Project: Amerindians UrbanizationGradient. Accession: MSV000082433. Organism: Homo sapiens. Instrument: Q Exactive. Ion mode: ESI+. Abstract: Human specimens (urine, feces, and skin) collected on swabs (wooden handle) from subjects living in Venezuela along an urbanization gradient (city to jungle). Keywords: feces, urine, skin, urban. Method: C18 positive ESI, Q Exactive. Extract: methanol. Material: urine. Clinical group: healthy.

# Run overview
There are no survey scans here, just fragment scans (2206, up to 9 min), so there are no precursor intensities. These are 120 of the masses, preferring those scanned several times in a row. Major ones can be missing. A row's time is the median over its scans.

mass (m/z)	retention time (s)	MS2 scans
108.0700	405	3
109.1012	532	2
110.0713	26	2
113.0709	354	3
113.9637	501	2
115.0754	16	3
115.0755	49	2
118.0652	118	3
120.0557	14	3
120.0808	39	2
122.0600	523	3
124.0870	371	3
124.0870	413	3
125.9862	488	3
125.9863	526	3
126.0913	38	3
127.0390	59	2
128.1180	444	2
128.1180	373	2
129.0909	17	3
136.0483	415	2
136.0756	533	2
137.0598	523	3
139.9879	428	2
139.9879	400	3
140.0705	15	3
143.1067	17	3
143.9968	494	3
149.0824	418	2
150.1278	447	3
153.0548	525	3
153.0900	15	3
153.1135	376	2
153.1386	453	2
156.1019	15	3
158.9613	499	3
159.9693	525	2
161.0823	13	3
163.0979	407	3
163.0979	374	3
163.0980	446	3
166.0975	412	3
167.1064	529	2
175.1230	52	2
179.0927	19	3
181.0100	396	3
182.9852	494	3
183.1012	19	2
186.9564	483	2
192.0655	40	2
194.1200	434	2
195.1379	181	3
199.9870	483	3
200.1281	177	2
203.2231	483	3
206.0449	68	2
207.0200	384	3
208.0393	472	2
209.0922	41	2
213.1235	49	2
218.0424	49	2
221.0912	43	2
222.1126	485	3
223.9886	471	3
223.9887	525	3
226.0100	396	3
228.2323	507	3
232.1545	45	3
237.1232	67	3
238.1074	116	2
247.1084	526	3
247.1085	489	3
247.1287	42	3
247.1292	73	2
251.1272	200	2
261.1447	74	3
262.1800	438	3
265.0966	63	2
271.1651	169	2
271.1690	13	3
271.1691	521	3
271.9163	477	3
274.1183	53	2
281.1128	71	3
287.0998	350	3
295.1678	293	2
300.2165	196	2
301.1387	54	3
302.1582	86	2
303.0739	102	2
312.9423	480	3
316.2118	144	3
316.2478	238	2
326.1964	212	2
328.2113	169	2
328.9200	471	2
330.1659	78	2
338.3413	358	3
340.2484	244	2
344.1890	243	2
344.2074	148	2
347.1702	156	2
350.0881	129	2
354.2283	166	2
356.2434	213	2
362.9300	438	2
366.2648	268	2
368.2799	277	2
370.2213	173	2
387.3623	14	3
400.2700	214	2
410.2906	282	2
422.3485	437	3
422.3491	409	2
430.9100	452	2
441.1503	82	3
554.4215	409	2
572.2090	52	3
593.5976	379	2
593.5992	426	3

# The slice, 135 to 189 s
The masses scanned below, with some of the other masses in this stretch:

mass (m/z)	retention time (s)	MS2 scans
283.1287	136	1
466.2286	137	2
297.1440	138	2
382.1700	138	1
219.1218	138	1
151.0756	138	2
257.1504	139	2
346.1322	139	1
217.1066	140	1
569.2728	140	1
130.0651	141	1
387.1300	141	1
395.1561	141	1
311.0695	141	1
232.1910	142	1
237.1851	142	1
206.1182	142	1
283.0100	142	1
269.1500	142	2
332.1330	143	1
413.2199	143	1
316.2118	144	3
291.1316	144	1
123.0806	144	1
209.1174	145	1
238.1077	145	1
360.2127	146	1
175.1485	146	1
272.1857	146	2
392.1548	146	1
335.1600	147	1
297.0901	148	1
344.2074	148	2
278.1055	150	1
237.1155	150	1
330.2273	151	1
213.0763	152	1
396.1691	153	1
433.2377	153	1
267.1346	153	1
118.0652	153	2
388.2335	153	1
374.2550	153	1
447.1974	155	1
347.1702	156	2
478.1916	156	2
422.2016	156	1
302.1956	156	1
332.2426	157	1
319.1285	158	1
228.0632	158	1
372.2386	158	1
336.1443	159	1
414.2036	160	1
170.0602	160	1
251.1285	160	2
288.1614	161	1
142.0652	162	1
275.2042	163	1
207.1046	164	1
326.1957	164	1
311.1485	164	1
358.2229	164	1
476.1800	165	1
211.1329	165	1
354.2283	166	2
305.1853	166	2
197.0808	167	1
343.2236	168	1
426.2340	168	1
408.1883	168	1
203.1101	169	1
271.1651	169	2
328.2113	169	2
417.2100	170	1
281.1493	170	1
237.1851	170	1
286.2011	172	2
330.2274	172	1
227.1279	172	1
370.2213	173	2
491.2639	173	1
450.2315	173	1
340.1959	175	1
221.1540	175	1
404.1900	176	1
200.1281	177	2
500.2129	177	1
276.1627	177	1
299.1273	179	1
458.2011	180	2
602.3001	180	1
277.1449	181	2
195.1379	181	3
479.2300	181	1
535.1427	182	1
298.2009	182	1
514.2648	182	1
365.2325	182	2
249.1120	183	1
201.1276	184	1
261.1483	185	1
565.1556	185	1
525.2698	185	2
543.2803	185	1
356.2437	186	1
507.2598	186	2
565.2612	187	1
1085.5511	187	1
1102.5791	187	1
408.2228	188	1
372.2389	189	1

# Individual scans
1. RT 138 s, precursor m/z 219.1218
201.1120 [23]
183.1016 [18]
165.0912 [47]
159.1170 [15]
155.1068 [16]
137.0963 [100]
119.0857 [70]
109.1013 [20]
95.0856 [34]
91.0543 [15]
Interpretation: Tentatively 4-hydroxydecanedioic acid, O=C(O)CCCCCC(O)CCC(=O)O or a related isomer (C10H18O5, [M+H]+).
Peak formulas, by exact mass:
  201.1120: C10H17O4+ (H2O lost)
  183.1016: C10H15O3+ (2 H2O lost)
  165.0912: C10H13O2+ (3 H2O lost)
  155.1068: C9H15O2+ (CH2O2 + H2O lost)
  137.0963: C9H13O+
  119.0857: C9H11+
  109.1013: C8H13+
  95.0856: C7H11+
  91.0543: C7H7+

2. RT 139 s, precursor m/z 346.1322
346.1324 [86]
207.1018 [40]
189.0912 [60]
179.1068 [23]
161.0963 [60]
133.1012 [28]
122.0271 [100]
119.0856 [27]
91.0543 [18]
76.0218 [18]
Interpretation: Likely formula C15H23NO6S ([M+H]+, ion C15H24NO6S+).
Peak formulas, by exact mass:
  346.1324: C15H24NO6S+ (precursor)
  207.1018: C12H15O3+
  189.0912: C12H13O2+
  179.1068: C11H15O2+
  161.0963: C11H13O+
  133.1012: C10H13+
  122.0271: C3H8NO2S+
  119.0856: C9H11+
  91.0543: C7H7+
  76.0218: C2H6NS+

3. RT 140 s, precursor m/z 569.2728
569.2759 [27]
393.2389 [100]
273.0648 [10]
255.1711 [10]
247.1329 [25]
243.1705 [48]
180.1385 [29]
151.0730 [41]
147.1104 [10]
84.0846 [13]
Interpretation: Best ion formula, uncertain: C27H41N2O11+.
Peak formulas, by exact mass:
  569.2759: C27H41N2O11+ (precursor)
  393.2389: C21H33N2O5+
  273.0648: C17H9N2O2+
  255.1711: C13H23N2O3+
  247.1329: C15H19O3+
  243.1705: C12H23N2O3+
  180.1385: C11H18NO+

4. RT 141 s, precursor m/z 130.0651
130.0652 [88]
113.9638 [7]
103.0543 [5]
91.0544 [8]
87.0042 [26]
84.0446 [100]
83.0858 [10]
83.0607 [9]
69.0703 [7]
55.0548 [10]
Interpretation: Best ion formula, uncertain: C9H8N+. Possibly formed in the source. Much of the strong signal is not assigned to this ion.

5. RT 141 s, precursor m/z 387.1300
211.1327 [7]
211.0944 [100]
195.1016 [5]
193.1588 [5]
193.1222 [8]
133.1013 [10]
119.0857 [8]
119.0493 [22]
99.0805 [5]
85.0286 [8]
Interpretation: Best ion formula, uncertain: C17H23O10+. This scan alone may not settle the call.

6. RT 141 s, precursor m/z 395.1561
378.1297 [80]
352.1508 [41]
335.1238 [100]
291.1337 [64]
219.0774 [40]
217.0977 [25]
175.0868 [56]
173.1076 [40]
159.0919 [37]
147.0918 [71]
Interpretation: Ion formula C17H23N4O7+; adduct and structure open.
Peak formulas, by exact mass:
  378.1297: C17H20N3O7+ (NH3 lost)
  352.1508: C16H22N3O6+ (HNCO lost)
  335.1238: C16H19N2O6+ (CH4N2O lost)
  291.1337: C15H19N2O4+
  219.0774: C11H11N2O3+
  217.0977: C12H13N2O2+
  175.0868: C10H11N2O+
  173.1076: C11H13N2+
  159.0919: C10H11N2+
  147.0918: C9H11N2+

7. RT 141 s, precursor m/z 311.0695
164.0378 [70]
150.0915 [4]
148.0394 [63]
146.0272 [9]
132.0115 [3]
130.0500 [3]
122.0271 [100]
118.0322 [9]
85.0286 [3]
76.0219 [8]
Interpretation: Likely formula C13H14N2O5S ([M+H]+, ion C13H15N2O5S+). Likely class: Carboxylic acids and derivatives.
Peak formulas, by exact mass:
  164.0378: C5H10NO3S+
  150.0915: C9H12NO+
  148.0394: C8H6NO2+
  146.0272: C5H8NO2S+
  122.0271: C3H8NO2S+
  118.0322: C4H8NOS+
  76.0219: C2H6NS+

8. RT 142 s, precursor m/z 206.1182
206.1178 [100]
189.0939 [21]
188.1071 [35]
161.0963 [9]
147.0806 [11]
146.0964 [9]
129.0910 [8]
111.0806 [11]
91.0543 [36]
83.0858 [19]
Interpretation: Ion formula C12H16NO2+; adduct and structure open.
Peak formulas, by exact mass:
  206.1178: C12H16NO2+ (precursor)
  188.1071: C12H14NO+ (H2O lost)
  161.0963: C11H13O+ (CH3NO lost)
  147.0806: C10H11O+ (C2H5NO lost)
  146.0964: C10H12N+ (C2H4O2 lost)
  129.0910: C7H13O2+ (C5H3N lost)
  111.0806: C7H11O+ (C5H5NO lost)
  91.0543: C7H7+
  83.0858: C6H11+

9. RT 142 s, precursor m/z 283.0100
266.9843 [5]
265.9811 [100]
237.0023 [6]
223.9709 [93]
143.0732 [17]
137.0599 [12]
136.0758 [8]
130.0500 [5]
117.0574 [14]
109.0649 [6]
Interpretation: Best ion formula, uncertain: C11H12BrN2O2+.
Peak formulas, by exact mass:
  265.9811: C11H9BrNO2+ (NH3 lost)
  237.0023: C10H10BrN2+ (CH2O2 lost)
  223.9709: C9H7BrNO+ (C2H5NO lost)
  143.0732: C10H9N+•
  137.0599: C8H9O2+
  136.0758: C8H10NO+
  117.0574: C8H7N+•
  109.0649: C7H9O+

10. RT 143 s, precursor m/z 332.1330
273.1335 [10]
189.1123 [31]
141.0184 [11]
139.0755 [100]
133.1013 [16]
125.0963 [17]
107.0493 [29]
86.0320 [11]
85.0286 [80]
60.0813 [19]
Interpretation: Likely formula C14H18O8 ([M+NH4]+, ion C14H22NO8+). Likely class: Organooxygen compounds.
Peak formulas, by exact mass:
  273.1335: C13H21O6+ (CHNO2 lost)
  189.1123: C9H17O4+
  141.0184: C6H5O4+
  139.0755: C8H11O2+
  133.1013: C10H13+
  125.0963: C8H13O+
  107.0493: C7H7O+
  85.0286: C4H5O2+

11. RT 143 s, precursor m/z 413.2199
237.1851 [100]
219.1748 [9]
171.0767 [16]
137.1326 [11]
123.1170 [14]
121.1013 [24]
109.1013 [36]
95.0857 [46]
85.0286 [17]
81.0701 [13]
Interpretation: Likely formula C21H32O8 ([M+H]+, ion C21H33O8+).
Peak formulas, by exact mass:
  237.1851: C15H25O2+
  219.1748: C15H23O+
  137.1326: C10H17+
  123.1170: C9H15+
  121.1013: C9H13+
  109.1013: C8H13+
  95.0857: C7H11+
  85.0286: C4H5O2+
  81.0701: C6H9+

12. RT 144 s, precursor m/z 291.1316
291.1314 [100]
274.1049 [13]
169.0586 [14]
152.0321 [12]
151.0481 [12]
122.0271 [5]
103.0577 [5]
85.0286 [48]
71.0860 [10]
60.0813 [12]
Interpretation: Likely formula C13H20N2O4 ([M+Na]+, ion C13H20N2NaO4+).
Peak formulas, by exact mass:
  291.1314: C13H20N2NaO4+ (precursor)
  274.1049: C13H17NNaO4+ (NH3 lost)
  169.0586: C5H10N2NaO3+
  152.0321: C5H7NNaO3+
  151.0481: C5H8N2NaO2+
  85.0286: C4H5O2+
  71.0860: C5H11+
  60.0813: C3H10N+

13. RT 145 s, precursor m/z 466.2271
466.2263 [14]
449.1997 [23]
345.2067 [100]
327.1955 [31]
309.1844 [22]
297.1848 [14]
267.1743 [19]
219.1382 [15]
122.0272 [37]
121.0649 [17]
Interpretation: Likely formula C24H35NO6S ([M+H]+, ion C24H36NO6S+). Likely class: Steroids and steroid derivatives.
Peak formulas, by exact mass:
  466.2263: C24H36NO6S+ (precursor)
  449.1997: C24H33O6S+ (NH3 lost)
  345.2067: C21H29O4+
  327.1955: C21H27O3+
  309.1844: C21H25O2+
  297.1848: C20H25O2+
  267.1743: C19H23O+
  219.1382: C14H19O2+
  122.0272: C3H8NO2S+
  121.0649: C8H9O+

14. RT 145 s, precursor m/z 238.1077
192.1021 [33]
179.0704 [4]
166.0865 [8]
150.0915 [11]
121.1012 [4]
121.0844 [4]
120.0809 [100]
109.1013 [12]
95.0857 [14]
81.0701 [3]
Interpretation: Likely formula C12H15NO4 ([M+H]+, ion C12H16NO4+).
Peak formulas, by exact mass:
  192.1021: C11H14NO2+ (CH2O2 lost)
  166.0865: C9H12NO2+ (C3H4O2 lost)
  150.0915: C9H12NO+ (C3H4O3 lost)
  120.0809: C8H10N+
  109.1013: C8H13+
  95.0857: C7H11+
Structure candidates for C12H15NO4 [M+H]+, most likely first:
  N-lactoyl-phenylalanine, CC(O)C(=O)NC(Cc1ccccc1)C(=O)O 21%
  something else 79%

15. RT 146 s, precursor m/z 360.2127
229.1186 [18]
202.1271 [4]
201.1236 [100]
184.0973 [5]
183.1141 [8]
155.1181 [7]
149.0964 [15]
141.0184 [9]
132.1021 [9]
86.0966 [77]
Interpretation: Tentatively Asp-Ile-Ile, CCC(C)C(NC(=O)C(NC(=O)C(N)CC(=O)O)C(C)CC)C(=O)O or a related isomer (C16H29N3O6, [M+H]+).
Peak formulas, by exact mass:
  229.1186: C10H17N2O4+
  201.1236: C9H17N2O3+
  184.0973: C9H14NO3+
  155.1181: C8H15N2O+
  149.0964: C10H13O+
  141.0184: C6H5O4+
  132.1021: C6H14NO2+
  86.0966: C5H12N+

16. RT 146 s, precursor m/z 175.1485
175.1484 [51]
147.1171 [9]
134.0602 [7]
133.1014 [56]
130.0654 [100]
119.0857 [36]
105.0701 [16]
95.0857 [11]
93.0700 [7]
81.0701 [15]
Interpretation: Ion formula C13H19+; adduct and structure open.
Peak formulas, by exact mass:
  175.1484: C13H19+ (precursor)
  147.1171: C11H15+ (C2H4 lost)
  133.1014: C10H13+ (C3H6 lost)
  119.0857: C9H11+ (C4H8 lost)
  105.0701: C8H9+ (C5H10 lost)
  95.0857: C7H11+ (C6H8 lost)
  93.0700: C7H9+ (C6H10 lost)
  81.0701: C6H9+ (C7H10 lost)

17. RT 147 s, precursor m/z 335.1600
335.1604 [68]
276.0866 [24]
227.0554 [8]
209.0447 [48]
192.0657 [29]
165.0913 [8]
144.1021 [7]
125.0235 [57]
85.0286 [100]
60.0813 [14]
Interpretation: Likely formula C17H22N2O5 ([M+H]+, ion C17H23N2O5+).
Peak formulas, by exact mass:
  335.1604: C17H23N2O5+ (precursor)
  276.0866: C14H14NO5+ (C3H9N lost)
  209.0447: C10H9O5+
  192.0657: C10H10NO3+
  165.0913: C10H13O2+
  144.1021: C7H14NO2+
  125.0235: C6H5O3+
  85.0286: C4H5O2+
  60.0813: C3H10N+

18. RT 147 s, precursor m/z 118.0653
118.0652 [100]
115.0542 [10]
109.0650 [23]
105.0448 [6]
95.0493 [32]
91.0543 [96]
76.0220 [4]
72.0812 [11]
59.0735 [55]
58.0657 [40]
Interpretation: Ion formula C8H8N+; adduct and structure open. Possibly formed in the source.

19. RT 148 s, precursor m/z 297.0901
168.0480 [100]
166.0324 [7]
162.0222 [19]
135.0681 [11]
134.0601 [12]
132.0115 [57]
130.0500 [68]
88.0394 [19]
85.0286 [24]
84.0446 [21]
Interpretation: Neutral losses: C5H7NO3 to 168.0480. Tentative formulas, best first: C13H17N2O4S+, score 0.65. If right, neutral C13H16N2O4S, [M+H]+. Assuming C13H17N2O4S+: fragments: 168.0480 C8H10NOS+, 166.0324 C8H8NOS+, 162.0222 C5H8NO3S+, 134.0601 C8H8NO+, 132.0115 C4H6NO2S+, 130.0500 C5H8NO3+, 88.0394 C3H6NO2+, 85.0286 C4H5O2+, 84.0446 C4H6NO+.

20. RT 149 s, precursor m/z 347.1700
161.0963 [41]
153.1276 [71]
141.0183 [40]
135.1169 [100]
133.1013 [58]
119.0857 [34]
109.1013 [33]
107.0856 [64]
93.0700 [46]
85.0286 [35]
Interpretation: Likely formula C16H26O8 ([M+H]+, ion C16H27O8+).
Peak formulas, by exact mass:
  161.0963: C11H13O+
  153.1276: C10H17O+
  141.0183: C6H5O4+
  135.1169: C10H15+
  133.1013: C10H13+
  119.0857: C9H11+
  109.1013: C8H13+
  107.0856: C8H11+
  93.0700: C7H9+
  85.0286: C4H5O2+

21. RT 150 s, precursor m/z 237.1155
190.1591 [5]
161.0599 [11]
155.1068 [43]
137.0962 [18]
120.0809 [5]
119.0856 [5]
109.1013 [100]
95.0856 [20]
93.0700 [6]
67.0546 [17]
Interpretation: Likely formula C10H20O4S ([M+H]+, ion C10H21O4S+).
Peak formulas, by exact mass:
  155.1068: C9H15O2+
  137.0962: C9H13O+
  119.0856: C9H11+
  109.1013: C8H13+
  95.0856: C7H11+
  93.0700: C7H9+
  67.0546: C5H7+
Structure candidates for C10H20O4S [M+H]+, most likely first:
  C[S+]([O-])CCCCCCC(O)CC(=O)O (in silico) 7%
  C[S+]([O-])CCCCCC(O)CCC(=O)O (in silico) 4%
  something else 89%

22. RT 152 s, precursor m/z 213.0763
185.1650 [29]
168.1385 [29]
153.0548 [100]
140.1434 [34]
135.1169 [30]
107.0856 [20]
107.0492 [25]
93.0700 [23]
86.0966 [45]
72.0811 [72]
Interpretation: Neutral losses: C2H4O2 to 153.0548. Fragments with one fitting formula: 153.0548 C8H9O3+, 107.0856 C8H11+, 107.0492 C7H7O+, 93.0700 C7H9+.

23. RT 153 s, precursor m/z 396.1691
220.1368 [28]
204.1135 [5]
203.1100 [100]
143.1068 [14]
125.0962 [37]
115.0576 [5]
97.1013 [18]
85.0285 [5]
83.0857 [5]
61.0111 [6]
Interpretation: Best ion formula, uncertain: C16H30NO8S+.
Peak formulas, by exact mass:
  220.1368: C10H22NO2S+
  203.1100: C10H19O2S+
  143.1068: C8H15O2+
  125.0962: C8H13O+
  115.0576: C6H11S+
  97.1013: C7H13+
  85.0285: C4H5O2+
  83.0857: C6H11+
  61.0111: C2H5S+

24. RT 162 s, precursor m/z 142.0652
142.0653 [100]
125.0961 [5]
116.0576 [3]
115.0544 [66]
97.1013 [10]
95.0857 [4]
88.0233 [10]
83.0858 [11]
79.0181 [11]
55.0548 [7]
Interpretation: Ion formula C10H8N+; adduct and structure open. Possibly formed in the source.
Peak formulas, by exact mass:
  142.0653: C10H8N+ (precursor)
  115.0544: C9H7+ (HCN lost)

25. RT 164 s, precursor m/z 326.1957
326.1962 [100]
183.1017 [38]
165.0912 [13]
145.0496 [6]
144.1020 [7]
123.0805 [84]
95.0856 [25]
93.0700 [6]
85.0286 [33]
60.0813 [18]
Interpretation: A weak lead: CAR 10:3;O, C17H27NO5, [M+H]+.
Peak formulas, by exact mass:
  326.1962: C17H28NO5+ (precursor)
  183.1017: C10H15O3+
  165.0912: C10H13O2+
  145.0496: C6H9O4+
  144.1020: C7H14NO2+
  123.0805: C8H11O+
  95.0856: C7H11+
  93.0700: C7H9+
  85.0286: C4H5O2+
  60.0813: C3H10N+

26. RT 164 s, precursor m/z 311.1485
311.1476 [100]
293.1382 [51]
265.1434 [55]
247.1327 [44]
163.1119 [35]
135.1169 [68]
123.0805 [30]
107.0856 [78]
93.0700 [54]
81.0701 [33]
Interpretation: Ion formula C16H23O6+; adduct and structure open.
Peak formulas, by exact mass:
  311.1476: C16H23O6+ (precursor)
  293.1382: C16H21O5+ (H2O lost)
  265.1434: C15H21O4+ (CH2O2 lost)
  247.1327: C15H19O3+ (CH2O2 + H2O lost)
  163.1119: C11H15O+
  135.1169: C10H15+
  123.0805: C8H11O+
  107.0856: C8H11+
  93.0700: C7H9+
  81.0701: C6H9+
Structure candidates for C16H22O6 [M+H]+, most likely first:
  CC1=C(C(=O)O)OC2OC3(C)CCC4C(C)CCC1C24OO3 18%
  CC1CCC2C(C3CO3)C(=O)OC3OC4(C)CCC1C32OO4 9%
  something else 73%

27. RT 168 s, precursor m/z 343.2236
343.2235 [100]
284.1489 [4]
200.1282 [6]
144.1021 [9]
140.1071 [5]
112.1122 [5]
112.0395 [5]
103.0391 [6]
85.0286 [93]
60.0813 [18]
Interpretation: Comes out with scan 25, and together they fit one molecule, C17H27NO5, as [M+H]+ there and [M+NH4]+ here. The ion is then C17H31N2O5+.
Peak formulas, by exact mass:
  343.2235: C17H31N2O5+ (precursor)
  284.1489: C14H22NO5+ (C3H9N lost)
  200.1282: C10H18NO3+
  144.1021: C7H14NO2+
  112.0395: C5H6NO2+
  85.0286: C4H5O2+
  60.0813: C3H10N+

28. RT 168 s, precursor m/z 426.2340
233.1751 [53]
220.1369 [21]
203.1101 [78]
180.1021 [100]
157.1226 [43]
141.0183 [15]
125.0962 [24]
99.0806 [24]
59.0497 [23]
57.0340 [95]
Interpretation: Ion formula C18H36NO10+; adduct and structure open.
Peak formulas, by exact mass:
  233.1751: C12H25O4+
  180.1021: C10H14NO2+
  157.1226: C9H17O2+
  141.0183: C6H5O4+
  125.0962: C8H13O+
  99.0806: C6H11O+
  59.0497: C3H7O+
  57.0340: C3H5O+

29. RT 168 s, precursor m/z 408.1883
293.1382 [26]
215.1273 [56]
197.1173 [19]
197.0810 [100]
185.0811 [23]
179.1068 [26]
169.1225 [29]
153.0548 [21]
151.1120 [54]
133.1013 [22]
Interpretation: Likely formula C17H26O10 ([M+NH4]+, ion C17H30NO10+).
Peak formulas, by exact mass:
  293.1382: C16H21O5+
  215.1273: C11H19O4+
  197.1173: C11H17O3+
  197.0810: C10H13O4+
  185.0811: C9H13O4+
  179.1068: C11H15O2+
  169.1225: C10H17O2+
  153.0548: C8H9O3+
  151.1120: C10H15O+
  133.1013: C10H13+

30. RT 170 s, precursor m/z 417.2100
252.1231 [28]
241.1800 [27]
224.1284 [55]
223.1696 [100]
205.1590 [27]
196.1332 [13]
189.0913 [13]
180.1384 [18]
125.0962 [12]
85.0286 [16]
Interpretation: Best ion formula, uncertain: C20H33O9+. This scan alone may not settle the call.
Peak formulas, by exact mass:
  241.1800: C14H25O3+
  223.1696: C14H23O2+
  205.1590: C14H21O+
  189.0913: C12H13O2+
  125.0962: C8H13O+
  85.0286: C4H5O2+

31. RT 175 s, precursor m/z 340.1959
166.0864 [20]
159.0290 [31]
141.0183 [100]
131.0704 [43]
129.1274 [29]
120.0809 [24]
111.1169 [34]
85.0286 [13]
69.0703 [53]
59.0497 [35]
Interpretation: Ion formula C14H30NO8+; adduct and structure open.
Peak formulas, by exact mass:
  166.0864: C9H12NO2+
  159.0290: C6H7O5+
  141.0183: C6H5O4+
  131.0704: C6H11O3+
  129.1274: C8H17O+
  111.1169: C8H15+
  85.0286: C4H5O2+
  69.0703: C5H9+
  59.0497: C3H7O+

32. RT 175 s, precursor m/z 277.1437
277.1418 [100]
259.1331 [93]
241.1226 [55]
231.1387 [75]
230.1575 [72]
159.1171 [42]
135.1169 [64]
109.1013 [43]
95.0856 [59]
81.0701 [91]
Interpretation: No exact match. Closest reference: 12,15-dihydroxy-7-methyl-8-oxabicyclo[11.3.0]hexadeca-2,10-dien-9-one, CC1CCCC=CC2CC(O)CC2C(O)C=CC(=O)O1 ([M+H-H2O]+ 263.1642), shifted by +13.9793 (+O -H2). That gives C16H21O4+. The link is tentative.
Peak formulas, by exact mass:
  277.1418: C16H21O4+ (precursor)
  259.1331: C16H19O3+ (H2O lost)
  241.1226: C16H17O2+ (2 H2O lost)
  231.1387: C15H19O2+ (CH2O2 lost)
  159.1171: C12H15+
  135.1169: C10H15+
  109.1013: C8H13+
  95.0856: C7H11+
  81.0701: C6H9+

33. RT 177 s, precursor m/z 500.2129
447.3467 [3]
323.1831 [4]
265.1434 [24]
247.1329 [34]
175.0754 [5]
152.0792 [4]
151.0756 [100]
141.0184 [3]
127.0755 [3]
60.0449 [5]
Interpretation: Likely formula C23H30O11 ([M+NH4]+, ion C23H34NO11+).
Peak formulas, by exact mass:
  265.1434: C15H21O4+
  247.1329: C15H19O3+
  175.0754: C11H11O2+
  151.0756: C9H11O2+

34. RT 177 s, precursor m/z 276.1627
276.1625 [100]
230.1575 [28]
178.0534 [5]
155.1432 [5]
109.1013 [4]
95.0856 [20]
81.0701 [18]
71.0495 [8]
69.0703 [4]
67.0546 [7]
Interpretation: Level 4: C13H25NO3S | [M+H]+.
Peak formulas, by exact mass:
  276.1625: C13H26NO3S+ (precursor)
  230.1575: C12H24NOS+ (CH2O2 lost)
  178.0534: C6H12NO3S+ (C7H14 lost)
  155.1432: C10H19O+
  109.1013: C8H13+
  95.0856: C7H11+
  81.0701: C6H9+
  71.0495: C4H7O+
  69.0703: C5H9+
  67.0546: C5H7+

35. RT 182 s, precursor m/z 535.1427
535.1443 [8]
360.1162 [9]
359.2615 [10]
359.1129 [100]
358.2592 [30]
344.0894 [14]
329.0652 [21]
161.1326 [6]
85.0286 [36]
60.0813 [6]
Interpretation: Likely formula C25H26O13 ([M+H]+, ion C25H27O13+). Likely class: Flavonoids.
Peak formulas, by exact mass:
  535.1443: C25H27O13+ (precursor)
  359.1129: C19H19O7+
  344.0894: C18H16O7+•
  329.0652: C17H13O7+
  161.1326: C12H17+
  85.0286: C4H5O2+

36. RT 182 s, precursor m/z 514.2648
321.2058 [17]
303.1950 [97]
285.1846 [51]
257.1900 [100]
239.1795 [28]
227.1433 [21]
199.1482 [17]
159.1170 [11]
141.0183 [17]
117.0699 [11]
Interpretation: Ion formula C25H40NO10+; adduct and structure open. This ion alone may not settle the call.
Peak formulas, by exact mass:
  321.2058: C19H29O4+
  303.1950: C19H27O3+
  285.1846: C19H25O2+
  257.1900: C18H25O+
  239.1795: C18H23+
  227.1433: C16H19O+
  199.1482: C15H19+
  159.1170: C12H15+
  141.0183: C6H5O4+
  117.0699: C9H9+

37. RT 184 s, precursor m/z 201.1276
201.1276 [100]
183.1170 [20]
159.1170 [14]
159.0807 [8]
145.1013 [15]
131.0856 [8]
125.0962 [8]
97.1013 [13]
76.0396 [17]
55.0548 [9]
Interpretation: Ion formula C14H17O+; adduct and structure open.
Peak formulas, by exact mass:
  201.1276: C14H17O+ (precursor)
  183.1170: C14H15+ (H2O lost)
  159.1170: C12H15+ (C2H2O lost)
  159.0807: C11H11O+ (C3H6 lost)
  145.1013: C11H13+ (C3H4O lost)
  131.0856: C10H11+ (C4H6O lost)
  125.0962: C8H13O+ (C6H4 lost)
  97.1013: C7H13+
  55.0548: C4H7+

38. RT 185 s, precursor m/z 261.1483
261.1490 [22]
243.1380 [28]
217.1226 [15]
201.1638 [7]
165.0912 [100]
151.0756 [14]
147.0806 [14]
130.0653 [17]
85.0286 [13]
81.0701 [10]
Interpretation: Ion formula C16H21O3+; adduct and structure open.
Peak formulas, by exact mass:
  261.1490: C16H21O3+ (precursor)
  243.1380: C16H19O2+ (H2O lost)
  217.1226: C14H17O2+ (C2H4O lost)
  165.0912: C10H13O2+ (C6H8O lost)
  151.0756: C9H11O2+
  147.0806: C10H11O+
  85.0286: C4H5O2+
  81.0701: C6H9+

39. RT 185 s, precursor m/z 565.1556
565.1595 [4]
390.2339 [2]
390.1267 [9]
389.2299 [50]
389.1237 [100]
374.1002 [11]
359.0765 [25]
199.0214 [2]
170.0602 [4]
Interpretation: Likely formula C26H28O14 ([M+H]+, ion C26H29O14+). Likely class: Flavonoids.
Peak formulas, by exact mass:
  565.1595: C26H29O14+ (precursor)
  389.1237: C20H21O8+
  374.1002: C19H18O8+•
  359.0765: C18H15O8+

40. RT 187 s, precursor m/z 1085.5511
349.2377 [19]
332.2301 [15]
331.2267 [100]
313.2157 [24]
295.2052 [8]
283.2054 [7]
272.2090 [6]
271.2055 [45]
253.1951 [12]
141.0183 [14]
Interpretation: Best ion formula, uncertain: C54H85O22+.
Peak formulas, by exact mass:
  349.2377: C21H33O4+
  331.2267: C21H31O3+
  313.2157: C21H29O2+
  295.2052: C21H27O+
  283.2054: C20H27O+
  271.2055: C19H27O+
  253.1951: C19H25+
  141.0183: C6H5O4+
Structure candidates for C54H84O22 [M+H]+, most likely first:
  CC1=C(O)C(=O)CC(OC2CC(C)(C)CC3C4=CCC5C6(C)CCC(OC7OC(C(=O)O)C(O)C(O)C7OC7OC(CO)C(O)C(O)C7OC7OC(CO)C(O)C(O)C7O)C(C)(CO)C6CCC5(C)C4(C)CCC23C)O1 6%
  CC=C(C)C(=O)OC1C(OC(C)=O)C2(CO)C(O)CC3(C)C(=CCC4C5(C)CCC(OC6OC(C(=O)O)C(OC7OC(CO)C(O)C(O)C7O)C(O)C6OC6OCC(O)C(O)C6O)C(C)(C)C5CCC43C)C2CC1(C)C 5%
  something else 89%

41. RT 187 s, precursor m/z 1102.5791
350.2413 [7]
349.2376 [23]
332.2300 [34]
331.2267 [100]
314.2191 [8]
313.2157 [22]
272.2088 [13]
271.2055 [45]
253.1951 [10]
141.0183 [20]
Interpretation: Likely formula C27H42O11 ([2M+NH4]+, ion C54H88NO22+). This ion alone may not settle the call.
Peak formulas, by exact mass:
  349.2376: C21H33O4+
  331.2267: C21H31O3+
  313.2157: C21H29O2+
  271.2055: C19H27O+
  253.1951: C19H25+
  141.0183: C6H5O4+

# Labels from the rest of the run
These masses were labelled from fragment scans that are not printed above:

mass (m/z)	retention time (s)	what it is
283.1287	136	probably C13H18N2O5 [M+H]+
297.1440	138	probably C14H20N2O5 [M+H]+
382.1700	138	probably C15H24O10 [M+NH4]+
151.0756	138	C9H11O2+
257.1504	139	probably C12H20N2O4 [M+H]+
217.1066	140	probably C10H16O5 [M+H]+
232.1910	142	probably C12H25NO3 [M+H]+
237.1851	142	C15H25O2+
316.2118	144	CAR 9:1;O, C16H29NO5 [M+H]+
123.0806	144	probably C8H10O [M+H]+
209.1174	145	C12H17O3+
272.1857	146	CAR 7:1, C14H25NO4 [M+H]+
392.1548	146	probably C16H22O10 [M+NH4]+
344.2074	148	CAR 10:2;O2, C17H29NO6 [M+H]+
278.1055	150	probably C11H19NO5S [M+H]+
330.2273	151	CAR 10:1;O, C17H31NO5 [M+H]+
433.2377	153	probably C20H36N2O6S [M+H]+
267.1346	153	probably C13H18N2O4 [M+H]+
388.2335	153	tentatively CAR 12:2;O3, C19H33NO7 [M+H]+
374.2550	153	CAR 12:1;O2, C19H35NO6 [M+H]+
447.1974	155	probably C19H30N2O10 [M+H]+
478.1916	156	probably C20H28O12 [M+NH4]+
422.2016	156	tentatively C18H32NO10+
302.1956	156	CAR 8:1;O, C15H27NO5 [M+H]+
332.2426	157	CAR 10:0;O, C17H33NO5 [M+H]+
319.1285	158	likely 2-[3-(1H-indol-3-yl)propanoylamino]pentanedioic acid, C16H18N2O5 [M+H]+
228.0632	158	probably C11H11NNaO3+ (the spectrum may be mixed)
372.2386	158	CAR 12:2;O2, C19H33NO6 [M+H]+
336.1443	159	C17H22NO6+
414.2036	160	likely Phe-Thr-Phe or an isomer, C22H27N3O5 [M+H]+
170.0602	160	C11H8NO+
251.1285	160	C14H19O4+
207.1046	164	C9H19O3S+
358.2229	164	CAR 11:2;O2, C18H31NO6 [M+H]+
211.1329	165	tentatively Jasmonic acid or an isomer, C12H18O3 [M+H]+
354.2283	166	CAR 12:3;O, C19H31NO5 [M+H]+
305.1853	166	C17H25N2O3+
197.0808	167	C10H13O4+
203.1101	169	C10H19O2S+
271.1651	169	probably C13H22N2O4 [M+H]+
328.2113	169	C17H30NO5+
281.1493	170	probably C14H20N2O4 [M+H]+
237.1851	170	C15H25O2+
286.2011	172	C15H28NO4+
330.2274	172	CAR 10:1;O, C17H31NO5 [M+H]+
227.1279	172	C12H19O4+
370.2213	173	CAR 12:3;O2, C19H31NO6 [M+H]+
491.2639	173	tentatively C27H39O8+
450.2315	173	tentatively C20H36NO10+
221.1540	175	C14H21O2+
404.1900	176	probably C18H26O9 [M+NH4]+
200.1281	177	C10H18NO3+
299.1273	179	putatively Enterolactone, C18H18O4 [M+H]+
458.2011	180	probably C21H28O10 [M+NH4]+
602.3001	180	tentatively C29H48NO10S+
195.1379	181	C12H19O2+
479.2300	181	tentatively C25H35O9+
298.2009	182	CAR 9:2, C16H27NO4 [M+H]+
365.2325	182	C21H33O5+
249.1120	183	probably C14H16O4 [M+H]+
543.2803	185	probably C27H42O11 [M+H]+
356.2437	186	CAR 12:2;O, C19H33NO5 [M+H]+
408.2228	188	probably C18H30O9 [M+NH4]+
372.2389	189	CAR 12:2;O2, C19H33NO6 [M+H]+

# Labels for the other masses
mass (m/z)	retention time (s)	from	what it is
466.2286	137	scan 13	probably C24H35NO6S [M+H]+
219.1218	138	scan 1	tentatively 4-hydroxydecanedioic acid or an isomer, C10H18O5 [M+H]+
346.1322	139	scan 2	probably C15H23NO6S [M+H]+
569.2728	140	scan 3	tentatively C27H41N2O11+
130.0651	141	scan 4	tentatively C9H8N+ (the spectrum may be mixed)
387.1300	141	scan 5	tentatively C17H23O10+
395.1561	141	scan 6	C17H23N4O7+
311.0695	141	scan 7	probably C13H14N2O5S [M+H]+
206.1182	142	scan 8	C12H16NO2+
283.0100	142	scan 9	tentatively C11H12BrN2O2+
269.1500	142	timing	probably [M+H]+ of the molecule that gives 291.1316 (C13H20N2O4)
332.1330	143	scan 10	probably C14H18O8 [M+NH4]+
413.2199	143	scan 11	probably C21H32O8 [M+H]+
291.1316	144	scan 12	probably C13H20N2O4 [M+Na]+
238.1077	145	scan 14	probably C12H15NO4 [M+H]+
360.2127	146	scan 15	tentatively Asp-Ile-Ile or an isomer, C16H29N3O6 [M+H]+
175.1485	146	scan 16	C13H19+
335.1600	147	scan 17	probably C17H22N2O5 [M+H]+
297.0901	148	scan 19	not assigned
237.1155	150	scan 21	probably C10H20O4S [M+H]+
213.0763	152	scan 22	not assigned
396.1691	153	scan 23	tentatively C16H30NO8S+
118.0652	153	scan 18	probably C8H8N+
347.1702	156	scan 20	probably C16H26O8 [M+H]+
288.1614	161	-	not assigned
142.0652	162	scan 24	probably C10H8N+
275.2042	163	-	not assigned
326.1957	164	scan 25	tentatively CAR 10:3;O, C17H27NO5 [M+H]+
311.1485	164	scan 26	C16H23O6+
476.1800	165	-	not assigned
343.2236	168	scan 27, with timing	probably [M+NH4]+ of the molecule that gives 326.1957 (tentatively CAR 10:3;O)
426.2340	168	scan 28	C18H36NO10+
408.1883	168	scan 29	probably C17H26O10 [M+NH4]+
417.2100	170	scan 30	tentatively C20H33O9+
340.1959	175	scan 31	C14H30NO8+
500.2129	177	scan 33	probably C23H30O11 [M+NH4]+
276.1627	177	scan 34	probably C13H25NO3S [M+H]+
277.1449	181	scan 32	C16H21O4+
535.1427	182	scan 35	probably C25H26O13 [M+H]+
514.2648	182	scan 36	probably C25H40NO10+
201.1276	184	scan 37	C14H17O+
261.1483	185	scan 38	C16H21O3+
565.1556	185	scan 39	probably C26H28O14 [M+H]+
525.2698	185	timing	probably [M+H-H2O]+ of the molecule that gives 543.2803 (C27H42O11)
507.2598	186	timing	probably [M+H-2H2O]+ of the molecule that gives 543.2803 (C27H42O11)
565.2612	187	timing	probably [M+Na]+ of the molecule that gives 543.2803 (C27H42O11)
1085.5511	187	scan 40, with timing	probably [2M+H]+ of the molecule that gives 543.2803 (C27H42O11)
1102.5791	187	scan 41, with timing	probably [2M+NH4]+ of the molecule that gives 543.2803 (C27H42O11)

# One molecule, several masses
- At 144 s, 2 masses probably come from one molecule, C13H20N2O4: 291.1316 [M+Na]+ and 269.1500 [M+H]+.
- At 164 s, 2 masses probably come from one molecule, tentatively CAR 10:3;O (C17H27NO5): 326.1957 [M+H]+ and 343.2236 [M+NH4]+.
- At 185 s, 6 masses probably come from one molecule, C27H42O11: 543.2803 [M+H]+, 565.2612 [M+Na]+, 525.2698 [M+H-H2O]+, 507.2598 [M+H-2H2O]+, 1085.5511 [2M+H]+ and 1102.5791 [2M+NH4]+.